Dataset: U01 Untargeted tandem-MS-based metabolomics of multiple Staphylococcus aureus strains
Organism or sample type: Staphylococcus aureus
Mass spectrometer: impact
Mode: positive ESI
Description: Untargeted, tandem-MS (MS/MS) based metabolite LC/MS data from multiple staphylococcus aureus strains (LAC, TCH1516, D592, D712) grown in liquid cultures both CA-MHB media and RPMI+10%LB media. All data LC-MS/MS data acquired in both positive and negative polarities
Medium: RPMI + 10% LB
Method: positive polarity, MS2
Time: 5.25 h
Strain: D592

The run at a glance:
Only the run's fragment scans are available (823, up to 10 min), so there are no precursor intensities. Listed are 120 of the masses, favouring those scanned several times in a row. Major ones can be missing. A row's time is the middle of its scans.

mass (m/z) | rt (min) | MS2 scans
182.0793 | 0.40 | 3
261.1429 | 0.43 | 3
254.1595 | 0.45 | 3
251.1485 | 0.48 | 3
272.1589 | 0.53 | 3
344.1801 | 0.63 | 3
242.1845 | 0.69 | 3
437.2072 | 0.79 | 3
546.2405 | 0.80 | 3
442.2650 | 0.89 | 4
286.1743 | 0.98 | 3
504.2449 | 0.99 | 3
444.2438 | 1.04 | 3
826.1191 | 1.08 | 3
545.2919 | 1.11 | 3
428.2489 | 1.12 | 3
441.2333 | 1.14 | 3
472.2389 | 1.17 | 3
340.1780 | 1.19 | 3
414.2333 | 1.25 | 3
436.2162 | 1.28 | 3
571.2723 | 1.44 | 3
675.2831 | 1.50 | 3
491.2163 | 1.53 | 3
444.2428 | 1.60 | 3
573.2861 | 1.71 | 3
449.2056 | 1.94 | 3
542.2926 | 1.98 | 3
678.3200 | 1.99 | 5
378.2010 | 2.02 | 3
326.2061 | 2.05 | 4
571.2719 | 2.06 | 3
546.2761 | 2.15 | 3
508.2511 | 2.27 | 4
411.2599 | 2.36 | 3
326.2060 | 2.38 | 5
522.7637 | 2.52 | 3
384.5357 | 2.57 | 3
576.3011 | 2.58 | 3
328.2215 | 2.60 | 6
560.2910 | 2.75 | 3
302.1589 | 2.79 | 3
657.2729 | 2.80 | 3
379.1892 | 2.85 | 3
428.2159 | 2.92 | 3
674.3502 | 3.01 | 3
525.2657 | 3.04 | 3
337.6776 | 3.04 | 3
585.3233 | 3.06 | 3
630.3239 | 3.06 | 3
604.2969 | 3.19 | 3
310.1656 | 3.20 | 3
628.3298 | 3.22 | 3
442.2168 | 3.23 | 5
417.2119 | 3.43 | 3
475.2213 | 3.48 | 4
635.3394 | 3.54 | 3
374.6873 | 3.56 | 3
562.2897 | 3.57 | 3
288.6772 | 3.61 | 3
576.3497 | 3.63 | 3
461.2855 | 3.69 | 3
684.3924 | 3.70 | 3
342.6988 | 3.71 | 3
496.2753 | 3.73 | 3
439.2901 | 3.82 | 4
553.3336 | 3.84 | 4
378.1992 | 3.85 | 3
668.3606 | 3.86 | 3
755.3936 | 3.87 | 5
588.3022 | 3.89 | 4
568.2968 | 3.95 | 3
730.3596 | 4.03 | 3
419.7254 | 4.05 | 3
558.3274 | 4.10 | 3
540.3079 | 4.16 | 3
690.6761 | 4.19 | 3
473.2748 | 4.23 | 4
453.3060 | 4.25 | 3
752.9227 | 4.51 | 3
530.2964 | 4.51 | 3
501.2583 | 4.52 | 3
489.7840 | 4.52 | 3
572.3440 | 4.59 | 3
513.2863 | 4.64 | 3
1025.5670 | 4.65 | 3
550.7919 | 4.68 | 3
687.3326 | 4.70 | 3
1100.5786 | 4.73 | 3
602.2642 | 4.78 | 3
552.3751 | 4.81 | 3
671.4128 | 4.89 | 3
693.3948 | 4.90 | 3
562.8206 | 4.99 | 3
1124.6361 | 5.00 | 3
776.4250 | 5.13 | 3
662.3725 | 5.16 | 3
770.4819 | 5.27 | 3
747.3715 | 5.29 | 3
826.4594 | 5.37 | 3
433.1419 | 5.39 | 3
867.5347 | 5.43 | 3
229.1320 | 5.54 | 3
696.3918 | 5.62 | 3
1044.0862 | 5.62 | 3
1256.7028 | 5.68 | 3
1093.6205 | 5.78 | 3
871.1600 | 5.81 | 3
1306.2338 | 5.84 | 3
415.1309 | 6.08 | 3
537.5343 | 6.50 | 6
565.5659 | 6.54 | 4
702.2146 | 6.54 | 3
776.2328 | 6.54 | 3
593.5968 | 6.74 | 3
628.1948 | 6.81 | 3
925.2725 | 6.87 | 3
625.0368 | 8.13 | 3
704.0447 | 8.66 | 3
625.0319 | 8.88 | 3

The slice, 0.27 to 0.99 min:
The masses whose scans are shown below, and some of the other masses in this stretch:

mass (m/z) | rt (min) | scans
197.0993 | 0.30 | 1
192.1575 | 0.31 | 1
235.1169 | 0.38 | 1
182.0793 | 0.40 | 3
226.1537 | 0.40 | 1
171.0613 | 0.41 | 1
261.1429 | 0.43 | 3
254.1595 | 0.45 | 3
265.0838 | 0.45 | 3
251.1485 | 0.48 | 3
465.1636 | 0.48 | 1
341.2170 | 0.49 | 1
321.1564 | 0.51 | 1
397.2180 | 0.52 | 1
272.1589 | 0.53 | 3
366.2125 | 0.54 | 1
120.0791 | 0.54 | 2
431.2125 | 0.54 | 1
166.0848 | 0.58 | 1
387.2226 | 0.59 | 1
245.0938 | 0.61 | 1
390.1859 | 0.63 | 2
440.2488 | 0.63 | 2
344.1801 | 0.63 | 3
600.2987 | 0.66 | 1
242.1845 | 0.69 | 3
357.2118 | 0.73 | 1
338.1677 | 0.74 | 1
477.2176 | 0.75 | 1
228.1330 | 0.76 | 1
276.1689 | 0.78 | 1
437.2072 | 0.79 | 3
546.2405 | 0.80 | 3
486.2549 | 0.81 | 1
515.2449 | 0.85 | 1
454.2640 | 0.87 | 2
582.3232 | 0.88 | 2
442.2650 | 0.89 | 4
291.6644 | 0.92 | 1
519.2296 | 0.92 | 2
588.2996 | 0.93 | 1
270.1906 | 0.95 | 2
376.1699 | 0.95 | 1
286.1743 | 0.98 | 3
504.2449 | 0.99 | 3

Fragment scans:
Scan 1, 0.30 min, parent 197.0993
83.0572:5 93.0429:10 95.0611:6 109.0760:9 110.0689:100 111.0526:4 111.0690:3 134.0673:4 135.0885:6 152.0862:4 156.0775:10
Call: Tentative composition C6H14N4NaO2+. The call may need more than this one scan.
Annotated peaks:
  83.0572 = C2H8N2Na+
  95.0611 = C5H7N2+
  109.0760 = C6H9N2+
  110.0689 = C3H9N3Na+
Chance of each structure for C6H14N4O2 [M+Na]+:
  0.10 Arginine, NC(N)=NCCCC(N)C(=O)O
  0.90 other

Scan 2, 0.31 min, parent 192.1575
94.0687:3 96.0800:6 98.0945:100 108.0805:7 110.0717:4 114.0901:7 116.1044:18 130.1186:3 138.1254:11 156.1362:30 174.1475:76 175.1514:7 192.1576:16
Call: Composition C9H22NO3+; not identified further. A better scan would help confirm this.

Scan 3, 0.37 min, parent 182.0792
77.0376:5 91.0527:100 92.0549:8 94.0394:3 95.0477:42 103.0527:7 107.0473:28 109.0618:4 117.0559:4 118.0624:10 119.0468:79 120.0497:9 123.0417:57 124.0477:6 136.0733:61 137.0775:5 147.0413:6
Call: Composition C9H12NO3+; not identified further. A better scan would help confirm this.

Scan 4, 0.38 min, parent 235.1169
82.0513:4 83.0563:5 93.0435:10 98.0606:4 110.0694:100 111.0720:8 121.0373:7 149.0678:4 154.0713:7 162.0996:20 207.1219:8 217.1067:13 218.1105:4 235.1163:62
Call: [M+H]+ of C11H14N4O2, probably Cyclo(his-pro), O=C1C(Cc2cnc[nH]2)N=C(O)C2CCCN12. Likely class: Carboxylic acids and derivatives.
Annotated peaks:
  93.0435 = C5H5N2+
  110.0694 = C5H8N3+ histidine immonium
  207.1219 = C10H15N4O+
  217.1067 = C11H13N4O+
  235.1163 = precursor
Chance of each structure for C11H14N4O2 [M+H]+:
  0.86 Cyclo(his-pro), O=C1C(Cc2cnc[nH]2)N=C(O)C2CCCN12
  0.14 other

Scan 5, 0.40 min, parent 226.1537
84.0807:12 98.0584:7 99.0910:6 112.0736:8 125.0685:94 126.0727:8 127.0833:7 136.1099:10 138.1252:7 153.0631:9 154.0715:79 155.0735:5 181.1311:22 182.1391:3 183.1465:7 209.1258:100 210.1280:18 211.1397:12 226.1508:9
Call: Precursor loses NH3 to 209.1258, CH3NO to 181.1311. By mass alone: 99.0910 C5H11N2+, 84.0807 C5H10N+. Formula candidates: C9H21N3NaO2+, score 0.10.

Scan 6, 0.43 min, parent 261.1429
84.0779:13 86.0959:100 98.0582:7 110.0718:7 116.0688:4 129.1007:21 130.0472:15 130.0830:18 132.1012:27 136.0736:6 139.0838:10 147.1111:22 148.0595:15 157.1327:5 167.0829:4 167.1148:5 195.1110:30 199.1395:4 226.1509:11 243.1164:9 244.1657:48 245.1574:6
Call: C11H21N2O5+; most likely C11H20N2O5 as [M+H]+. No structure assigned.
Annotated peaks:
  86.0959 = C5H12N+
  98.0582 = C5H8NO+
  129.1007 = C6H13N2O+
  132.1012 = C6H14NO2+
  136.0736 = C8H10NO+
  147.1111 = C6H15N2O2+
  148.0595 = C5H10NO4+
  157.1327 = C8H17N2O+
  195.1110 = C10H15N2O2+

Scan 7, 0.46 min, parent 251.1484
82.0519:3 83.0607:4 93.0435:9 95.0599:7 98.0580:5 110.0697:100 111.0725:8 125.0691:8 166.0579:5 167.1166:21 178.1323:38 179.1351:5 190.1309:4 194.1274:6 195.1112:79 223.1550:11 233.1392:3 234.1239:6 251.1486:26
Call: C12H19N4O2+; most likely C12H18N4O2 as [M+H]+. No structure assigned. Likely class: Carboxylic acids and derivatives.
Annotated peaks:
  93.0435 = C5H5N2+
  95.0599 = C5H7N2+
  110.0697 = C5H8N3+
  125.0691 = C6H9N2O+
  167.1166 = C9H15N2O+
  178.1323 = C10H16N3+
  194.1274 = C10H16N3O+
  195.1112 = C10H15N2O2+
  223.1550 = C11H19N4O+
  234.1239 = C12H16N3O2+
  251.1486 = precursor
Chance of each structure for C12H18N4O2 [M+H]+:
  0.37 Cyclo(histidyl-leucyl), CC(C)CC1NC(=O)C(Cc2cnc[nH]2)NC1=O
  0.63 other

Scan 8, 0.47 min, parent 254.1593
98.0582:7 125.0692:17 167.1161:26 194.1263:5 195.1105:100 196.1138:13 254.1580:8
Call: Tentatively Verpacamide A, NC(N)=NCCCC1NC(=O)C2CCCN2C1=O or a related isomer (C11H19N5O2, [M+H]+).
Annotated peaks:
  167.1161 = C9H15N2O+
  194.1263 = C10H16N3O+
  254.1580 = precursor

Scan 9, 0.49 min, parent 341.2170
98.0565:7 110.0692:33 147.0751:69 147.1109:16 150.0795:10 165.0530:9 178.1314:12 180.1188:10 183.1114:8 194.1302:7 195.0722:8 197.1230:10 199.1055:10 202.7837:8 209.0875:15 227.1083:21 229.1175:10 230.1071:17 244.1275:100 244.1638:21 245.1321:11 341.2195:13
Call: Tentative composition C16H29N4O4+. A better scan would help confirm this.
Annotated peaks:
  147.0751 = C5H11N2O3+
  147.1109 = C6H15N2O2+
  165.0530 = C9H9O3+
  183.1114 = C9H15N2O2+
  197.1230 = C5H17N4O4+
  199.1055 = C9H15N2O3+
  229.1175 = C10H17N2O4+
  244.1275 = C10H18N3O4+
  244.1638 = C11H22N3O3+
  341.2195 = precursor
Chance of each structure for C16H28N4O4 [M+H]+:
  0.13 prolylprolyllysine, NCCCCC(NC(=O)C1CCCN1C(=O)C1CCCN1)C(=O)O
  0.87 other

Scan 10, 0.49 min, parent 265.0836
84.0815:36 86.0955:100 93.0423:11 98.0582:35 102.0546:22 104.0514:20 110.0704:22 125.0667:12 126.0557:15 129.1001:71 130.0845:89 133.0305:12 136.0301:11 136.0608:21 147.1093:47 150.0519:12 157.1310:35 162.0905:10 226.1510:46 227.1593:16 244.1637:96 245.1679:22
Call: C9H17N2O5S+; most likely C9H16N2O5S as [M+H]+. No structure assigned.
Annotated peaks:
  84.0815 = C5H10N+
  86.0955 = C5H12N+
  98.0582 = C5H8NO+
  102.0546 = C4H8NO2+
  104.0514 = C4H10NS+
  126.0557 = C6H8NO2+
  130.0845 = C6H12NO2+
  133.0305 = C5H9O2S+
  136.0608 = C4H10NO4+
Chance of each structure for C9H16N2O5S [M+H]+:
  0.13 CSCCC(NC(=O)CC(N)C(=O)O)C(=O)O
  0.87 other

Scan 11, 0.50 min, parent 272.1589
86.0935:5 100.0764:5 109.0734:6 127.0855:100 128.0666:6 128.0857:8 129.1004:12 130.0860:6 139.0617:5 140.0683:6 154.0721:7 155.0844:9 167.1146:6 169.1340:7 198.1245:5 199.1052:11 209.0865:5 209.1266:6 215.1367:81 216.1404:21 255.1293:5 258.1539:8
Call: Tentatively Gly-Pro-Val, CC(C)C(NC(=O)C1CCCN1C(=O)CN)C(=O)O or a related isomer (C12H21N3O4, [M+H]+).
Annotated peaks:
  100.0764 = C5H10NO+
  127.0855 = C6H11N2O+
  129.1004 = C6H13N2O+
  130.0860 = C6H12NO2+
  169.1340 = C9H17N2O+
  199.1052 = C9H15N2O3+
  209.1266 = C11H17N2O2+
  215.1367 = C10H19N2O3+

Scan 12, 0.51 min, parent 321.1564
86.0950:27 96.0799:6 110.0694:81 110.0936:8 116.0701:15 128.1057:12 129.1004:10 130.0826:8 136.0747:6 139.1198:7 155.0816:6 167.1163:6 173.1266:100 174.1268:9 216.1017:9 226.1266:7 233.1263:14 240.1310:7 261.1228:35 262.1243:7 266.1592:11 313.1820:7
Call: By mass alone: 174.1268 C12H16N+, 116.0701 C5H10NO2+, 86.0950 C5H12N+. Formula candidates: C18H22N2NaO2+, score 0.09.

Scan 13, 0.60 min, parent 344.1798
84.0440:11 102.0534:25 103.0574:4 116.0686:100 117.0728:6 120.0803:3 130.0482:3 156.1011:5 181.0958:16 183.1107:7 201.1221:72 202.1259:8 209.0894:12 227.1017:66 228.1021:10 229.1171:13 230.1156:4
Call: Tentatively Glu-Val-Pro, CC(C)C(NC(=O)C(N)CCC(=O)O)C(=O)N1CCCC1C(=O)O or a related isomer (C15H25N3O6, [M+H]+).
Annotated peaks:
  84.0440 = C4H6NO+
  102.0534 = C4H8NO2+
  116.0686 = C5H10NO2+
  156.1011 = C8H14NO2+
  181.0958 = C9H13N2O2+
  183.1107 = C9H15N2O2+
  201.1221 = C9H17N2O3+
  209.0894 = C10H13N2O3+
  227.1017 = C10H15N2O4+
  229.1171 = C10H17N2O4+

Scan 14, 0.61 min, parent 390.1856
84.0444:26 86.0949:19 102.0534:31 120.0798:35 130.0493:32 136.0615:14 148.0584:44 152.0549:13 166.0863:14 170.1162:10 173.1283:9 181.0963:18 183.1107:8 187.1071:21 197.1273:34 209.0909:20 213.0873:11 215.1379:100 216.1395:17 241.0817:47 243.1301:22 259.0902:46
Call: Tentatively Leu-Glu-Glu, CC(C)CC(N)C(=O)NC(CCC(=O)O)C(=O)NC(CCC(=O)O)C(=O)O or a related isomer (C16H27N3O8, [M+H]+).
Annotated peaks:
  84.0444 = C4H6NO+
  86.0949 = C5H12N+
  102.0534 = C4H8NO2+
  120.0798 = C8H10N+
  130.0493 = C5H8NO3+
  148.0584 = C5H10NO4+
  152.0549 = C4H10NO5+
  166.0863 = C9H12NO2+
  170.1162 = C9H16NO2+
  173.1283 = C8H17N2O2+
  181.0963 = C9H13N2O2+
  183.1107 = C9H15N2O2+
  187.1071 = C8H15N2O3+
  197.1273 = C10H17N2O2+
  209.0909 = C10H13N2O3+
  213.0873 = C9H13N2O4+
  215.1379 = C10H19N2O3+
  241.0817 = C10H13N2O5+
  259.0902 = C10H15N2O6+
Chance of each structure for C16H27N3O8 [M+H]+:
  0.07 Leu-Glu-Glu, CC(C)CC(N)C(=O)NC(CCC(=O)O)C(=O)NC(CCC(=O)O)C(=O)O
  0.05 Ile-Glu-Glu, CCC(C)C(N)C(=O)NC(CCC(=O)O)C(=O)NC(CCC(=O)O)C(=O)O
  0.88 other

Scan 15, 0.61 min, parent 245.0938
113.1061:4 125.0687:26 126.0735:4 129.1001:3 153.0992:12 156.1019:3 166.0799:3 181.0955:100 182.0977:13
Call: Tentatively Cyclo(L-Pro-OMet), C[S+]([O-])CCC1NC(=O)C2CCCN2C1=O or a related isomer (C10H16N2O3S, [M+H]+).
Annotated peaks:
  181.0955 = C9H13N2O2+

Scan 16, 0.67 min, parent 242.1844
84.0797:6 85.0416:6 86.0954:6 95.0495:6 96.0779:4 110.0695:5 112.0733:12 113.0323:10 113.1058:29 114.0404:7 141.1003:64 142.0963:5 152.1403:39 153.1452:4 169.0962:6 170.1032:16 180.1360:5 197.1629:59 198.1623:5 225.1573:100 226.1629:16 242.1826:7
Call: C12H24N3O2+; most likely C12H23N3O2 as [M+H]+. No structure assigned.
Annotated peaks:
  84.0797 = C5H10N+
  86.0954 = C5H12N+
  95.0495 = C6H7O+
  110.0695 = C5H8N3+
  113.1058 = C6H13N2+
  141.1003 = C7H13N2O+
  142.0963 = C6H12N3O+
  169.0962 = C8H13N2O2+
  180.1360 = C11H18NO+
  197.1629 = C11H21N2O+
  225.1573 = C12H21N2O2+
  242.1826 = precursor
Chance of each structure for C12H23N3O2 [M+H]+:
  0.25 3-(4-aminobutyl)-6-(2-methylpropyl)piperazine-2,5-dione, CC(C)CC1NC(=O)C(CCCCN)NC1=O
  0.06 3-(4-aminobutyl)-6-[(2S)-butan-2-yl]piperazine-2,5-dione, CCC(C)C1NC(=O)C(CCCCN)NC1=O (in silico)
  0.69 other

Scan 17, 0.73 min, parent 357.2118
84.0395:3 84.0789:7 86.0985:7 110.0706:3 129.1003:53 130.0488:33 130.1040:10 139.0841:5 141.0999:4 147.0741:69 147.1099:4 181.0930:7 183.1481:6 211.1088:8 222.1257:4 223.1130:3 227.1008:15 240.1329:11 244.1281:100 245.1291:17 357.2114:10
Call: Tentatively Ile-Pro-Gln, CCC(C)C(N)C(=O)N1CCCC1C(=O)NC(CCC(N)=O)C(=O)O or a related isomer (C16H28N4O5, [M+H]+).
Annotated peaks:
  129.1003 = C6H13N2O+
  130.0488 = C5H8NO3+
  181.0930 = C4H13N4O4+
  183.1481 = C10H19N2O+
  227.1008 = C10H15N2O4+
  240.1329 = C11H18N3O3+
  244.1281 = C10H18N3O4+
  357.2114 = precursor
Chance of each structure for C16H28N4O5 [M+H]+:
  0.38 Ile-Pro-Gln, CCC(C)C(N)C(=O)N1CCCC1C(=O)NC(CCC(N)=O)C(=O)O
  0.20 Leu-Pro-Gln, CC(C)CC(N)C(=O)N1CCCC1C(=O)NC(CCC(N)=O)C(=O)O
  0.42 other

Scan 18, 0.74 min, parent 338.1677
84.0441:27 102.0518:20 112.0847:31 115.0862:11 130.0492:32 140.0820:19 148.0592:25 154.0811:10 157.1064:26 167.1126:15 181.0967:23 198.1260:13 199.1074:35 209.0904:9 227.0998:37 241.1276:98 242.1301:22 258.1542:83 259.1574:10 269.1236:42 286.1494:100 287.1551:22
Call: Tentative composition C16H24N3O5+. The call may need more than this one scan.
Annotated peaks:
  84.0441 = C4H6NO+
  115.0862 = C5H11N2O+
  130.0492 = C5H8NO3+
  140.0820 = C6H10N3O+
  148.0592 = C5H10NO4+
  154.0811 = C3H12N3O4+
  181.0967 = C9H13N2O2+
  198.1260 = C14H16N+
  199.1074 = C9H15N2O3+
  209.0904 = C10H13N2O3+
  227.0998 = C10H15N2O4+

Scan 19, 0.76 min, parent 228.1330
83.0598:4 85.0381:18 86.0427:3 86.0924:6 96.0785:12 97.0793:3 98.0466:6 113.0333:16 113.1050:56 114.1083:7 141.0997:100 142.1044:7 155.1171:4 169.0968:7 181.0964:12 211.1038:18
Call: Composition C10H18N3O3+; not identified further. A better scan would help confirm this.

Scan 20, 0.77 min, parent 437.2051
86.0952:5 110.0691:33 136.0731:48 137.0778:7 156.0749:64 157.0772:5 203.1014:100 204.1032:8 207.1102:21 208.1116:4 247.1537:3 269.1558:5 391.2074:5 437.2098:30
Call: C20H29N4O7+; most likely C20H28N4O7 as [M+H]+. No structure assigned. Likely class: Polypeptides. A better scan would help confirm this.
Annotated peaks:
  86.0952 = C5H12N+
  156.0749 = C6H10N3O2+
  203.1014 = C8H15N2O4+
  207.1102 = C11H15N2O2+
Chance of each structure for C20H28N4O7 [M+H]+:
  0.12 CC(NC(=O)C(N)Cc1ccc(O)cc1)C(=O)N1CCCC1C(=O)NC(CO)C(=O)O (in silico)
  0.03 CC(N)C(=O)NC(Cc1ccc(O)cc1)C(=O)N1CCCC1C(=O)NC(CO)C(=O)O (in silico)
  0.85 other

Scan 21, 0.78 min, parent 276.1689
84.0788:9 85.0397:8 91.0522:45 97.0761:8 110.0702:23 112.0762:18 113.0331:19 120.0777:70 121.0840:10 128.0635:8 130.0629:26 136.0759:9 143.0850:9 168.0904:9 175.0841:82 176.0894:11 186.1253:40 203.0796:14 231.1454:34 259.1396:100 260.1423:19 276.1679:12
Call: Composition C15H22N3O2+; not identified further. A better scan would help confirm this.

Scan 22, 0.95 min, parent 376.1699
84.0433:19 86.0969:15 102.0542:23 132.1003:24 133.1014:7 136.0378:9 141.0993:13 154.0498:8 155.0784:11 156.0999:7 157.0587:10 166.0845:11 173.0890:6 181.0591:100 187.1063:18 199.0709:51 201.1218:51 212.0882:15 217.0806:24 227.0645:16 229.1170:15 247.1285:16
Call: Tentatively Glu-Asp-Leu, CC(C)CC(NC(=O)C(CC(=O)O)NC(=O)C(N)CCC(=O)O)C(=O)O or a related isomer (C15H25N3O8, [M+H]+). Likely class: Polypeptides.
Annotated peaks:
  84.0433 = C4H6NO+
  86.0969 = C5H12N+
  102.0542 = C4H8NO2+
  132.1003 = C6H14NO2+
  136.0378 = C7H6NO2+
  154.0498 = C7H8NO3+
  156.0999 = C8H14NO2+
  157.0587 = C6H9N2O3+
  166.0845 = C9H12NO2+
  181.0591 = C8H9N2O3+
  187.1063 = C8H15N2O3+
  199.0709 = C8H11N2O4+
  201.1218 = C9H17N2O3+
  217.0806 = C8H13N2O5+
  227.0645 = C9H11N2O5+
  229.1170 = C10H17N2O4+
  247.1285 = C10H19N2O5+
Chance of each structure for C15H25N3O8 [M+H]+:
  0.18 Glu-Asp-Leu, CC(C)CC(NC(=O)C(CC(=O)O)NC(=O)C(N)CCC(=O)O)C(=O)O
  0.08 Glu-Asp-Ile, CCC(C)C(NC(=O)C(CC(=O)O)NC(=O)C(N)CCC(=O)O)C(=O)O
  0.74 other

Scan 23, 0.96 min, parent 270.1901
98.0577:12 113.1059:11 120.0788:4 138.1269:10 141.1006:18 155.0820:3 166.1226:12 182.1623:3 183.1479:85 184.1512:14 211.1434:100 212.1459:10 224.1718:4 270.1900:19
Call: Tentatively cyclo(L-Leu-Arg), CC(C)CC1NC(=O)C(CCCNC(=N)N)NC1=O or a related isomer (C12H23N5O2, [M+H]+). Likely class: Carboxylic acids and derivatives.
Annotated peaks:
  113.1059 = C6H13N2+
  138.1269 = C9H16N+
  141.1006 = C7H13N2O+
  166.1226 = C10H16NO+
  183.1479 = C10H19N2O+
  211.1434 = C11H19N2O2+
  270.1900 = precursor
Chance of each structure for C12H23N5O2 [M+H]+:
  0.36 cyclo(L-Leu-Arg), CC(C)CC1NC(=O)C(CCCNC(=N)N)NC1=O
  0.08 CCC(C)C1NC(=O)C(CCCNC(=N)N)NC1=O (in silico)
  0.56 other

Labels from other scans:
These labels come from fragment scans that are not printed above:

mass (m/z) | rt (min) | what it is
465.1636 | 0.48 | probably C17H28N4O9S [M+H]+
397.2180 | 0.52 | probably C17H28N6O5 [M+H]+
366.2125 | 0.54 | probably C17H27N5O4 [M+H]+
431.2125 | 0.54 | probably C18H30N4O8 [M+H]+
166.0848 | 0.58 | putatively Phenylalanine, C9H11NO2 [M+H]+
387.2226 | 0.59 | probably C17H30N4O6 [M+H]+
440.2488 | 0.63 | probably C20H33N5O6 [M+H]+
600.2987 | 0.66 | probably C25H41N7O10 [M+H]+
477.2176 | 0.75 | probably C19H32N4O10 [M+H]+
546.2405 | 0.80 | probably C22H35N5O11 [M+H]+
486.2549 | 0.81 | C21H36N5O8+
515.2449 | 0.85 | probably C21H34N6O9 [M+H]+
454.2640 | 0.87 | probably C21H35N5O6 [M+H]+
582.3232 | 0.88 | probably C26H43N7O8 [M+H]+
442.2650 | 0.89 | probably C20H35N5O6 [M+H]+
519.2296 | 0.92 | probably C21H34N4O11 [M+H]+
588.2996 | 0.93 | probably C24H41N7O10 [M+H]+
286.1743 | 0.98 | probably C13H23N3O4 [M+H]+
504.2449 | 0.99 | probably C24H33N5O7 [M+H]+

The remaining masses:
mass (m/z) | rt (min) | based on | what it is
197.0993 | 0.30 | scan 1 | tentatively C6H14N4NaO2+
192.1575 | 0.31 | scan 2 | probably C9H22NO3+
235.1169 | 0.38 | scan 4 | likely Cyclo(his-pro), C11H14N4O2 [M+H]+
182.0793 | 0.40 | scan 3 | probably C9H12NO3+
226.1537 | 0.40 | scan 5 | unlabelled
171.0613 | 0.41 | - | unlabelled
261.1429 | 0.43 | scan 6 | probably C11H20N2O5 [M+H]+
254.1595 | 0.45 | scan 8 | tentatively Verpacamide A or an isomer, C11H19N5O2 [M+H]+
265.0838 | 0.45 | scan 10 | probably C9H16N2O5S [M+H]+
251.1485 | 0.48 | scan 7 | probably C12H18N4O2 [M+H]+
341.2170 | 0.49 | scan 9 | tentatively C16H29N4O4+
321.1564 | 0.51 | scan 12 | unlabelled
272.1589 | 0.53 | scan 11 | tentatively Gly-Pro-Val or an isomer, C12H21N3O4 [M+H]+
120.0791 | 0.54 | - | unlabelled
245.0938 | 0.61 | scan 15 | tentatively Cyclo(L-Pro-OMet) or an isomer, C10H16N2O3S [M+H]+
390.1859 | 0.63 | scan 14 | tentatively Leu-Glu-Glu or an isomer, C16H27N3O8 [M+H]+
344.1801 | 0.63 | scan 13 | tentatively Glu-Val-Pro or an isomer, C15H25N3O6 [M+H]+
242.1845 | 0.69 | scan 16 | probably C12H23N3O2 [M+H]+
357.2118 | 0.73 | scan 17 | tentatively Ile-Pro-Gln or an isomer, C16H28N4O5 [M+H]+
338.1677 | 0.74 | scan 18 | tentatively C16H24N3O5+
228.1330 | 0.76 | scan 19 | probably C10H18N3O3+
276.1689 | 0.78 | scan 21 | probably C15H22N3O2+
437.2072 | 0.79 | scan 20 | probably C20H28N4O7 [M+H]+
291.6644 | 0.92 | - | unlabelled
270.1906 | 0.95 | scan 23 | tentatively cyclo(L-Leu-Arg) or an isomer, C12H23N5O2 [M+H]+
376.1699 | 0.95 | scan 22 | tentatively Glu-Asp-Leu or an isomer, C15H25N3O8 [M+H]+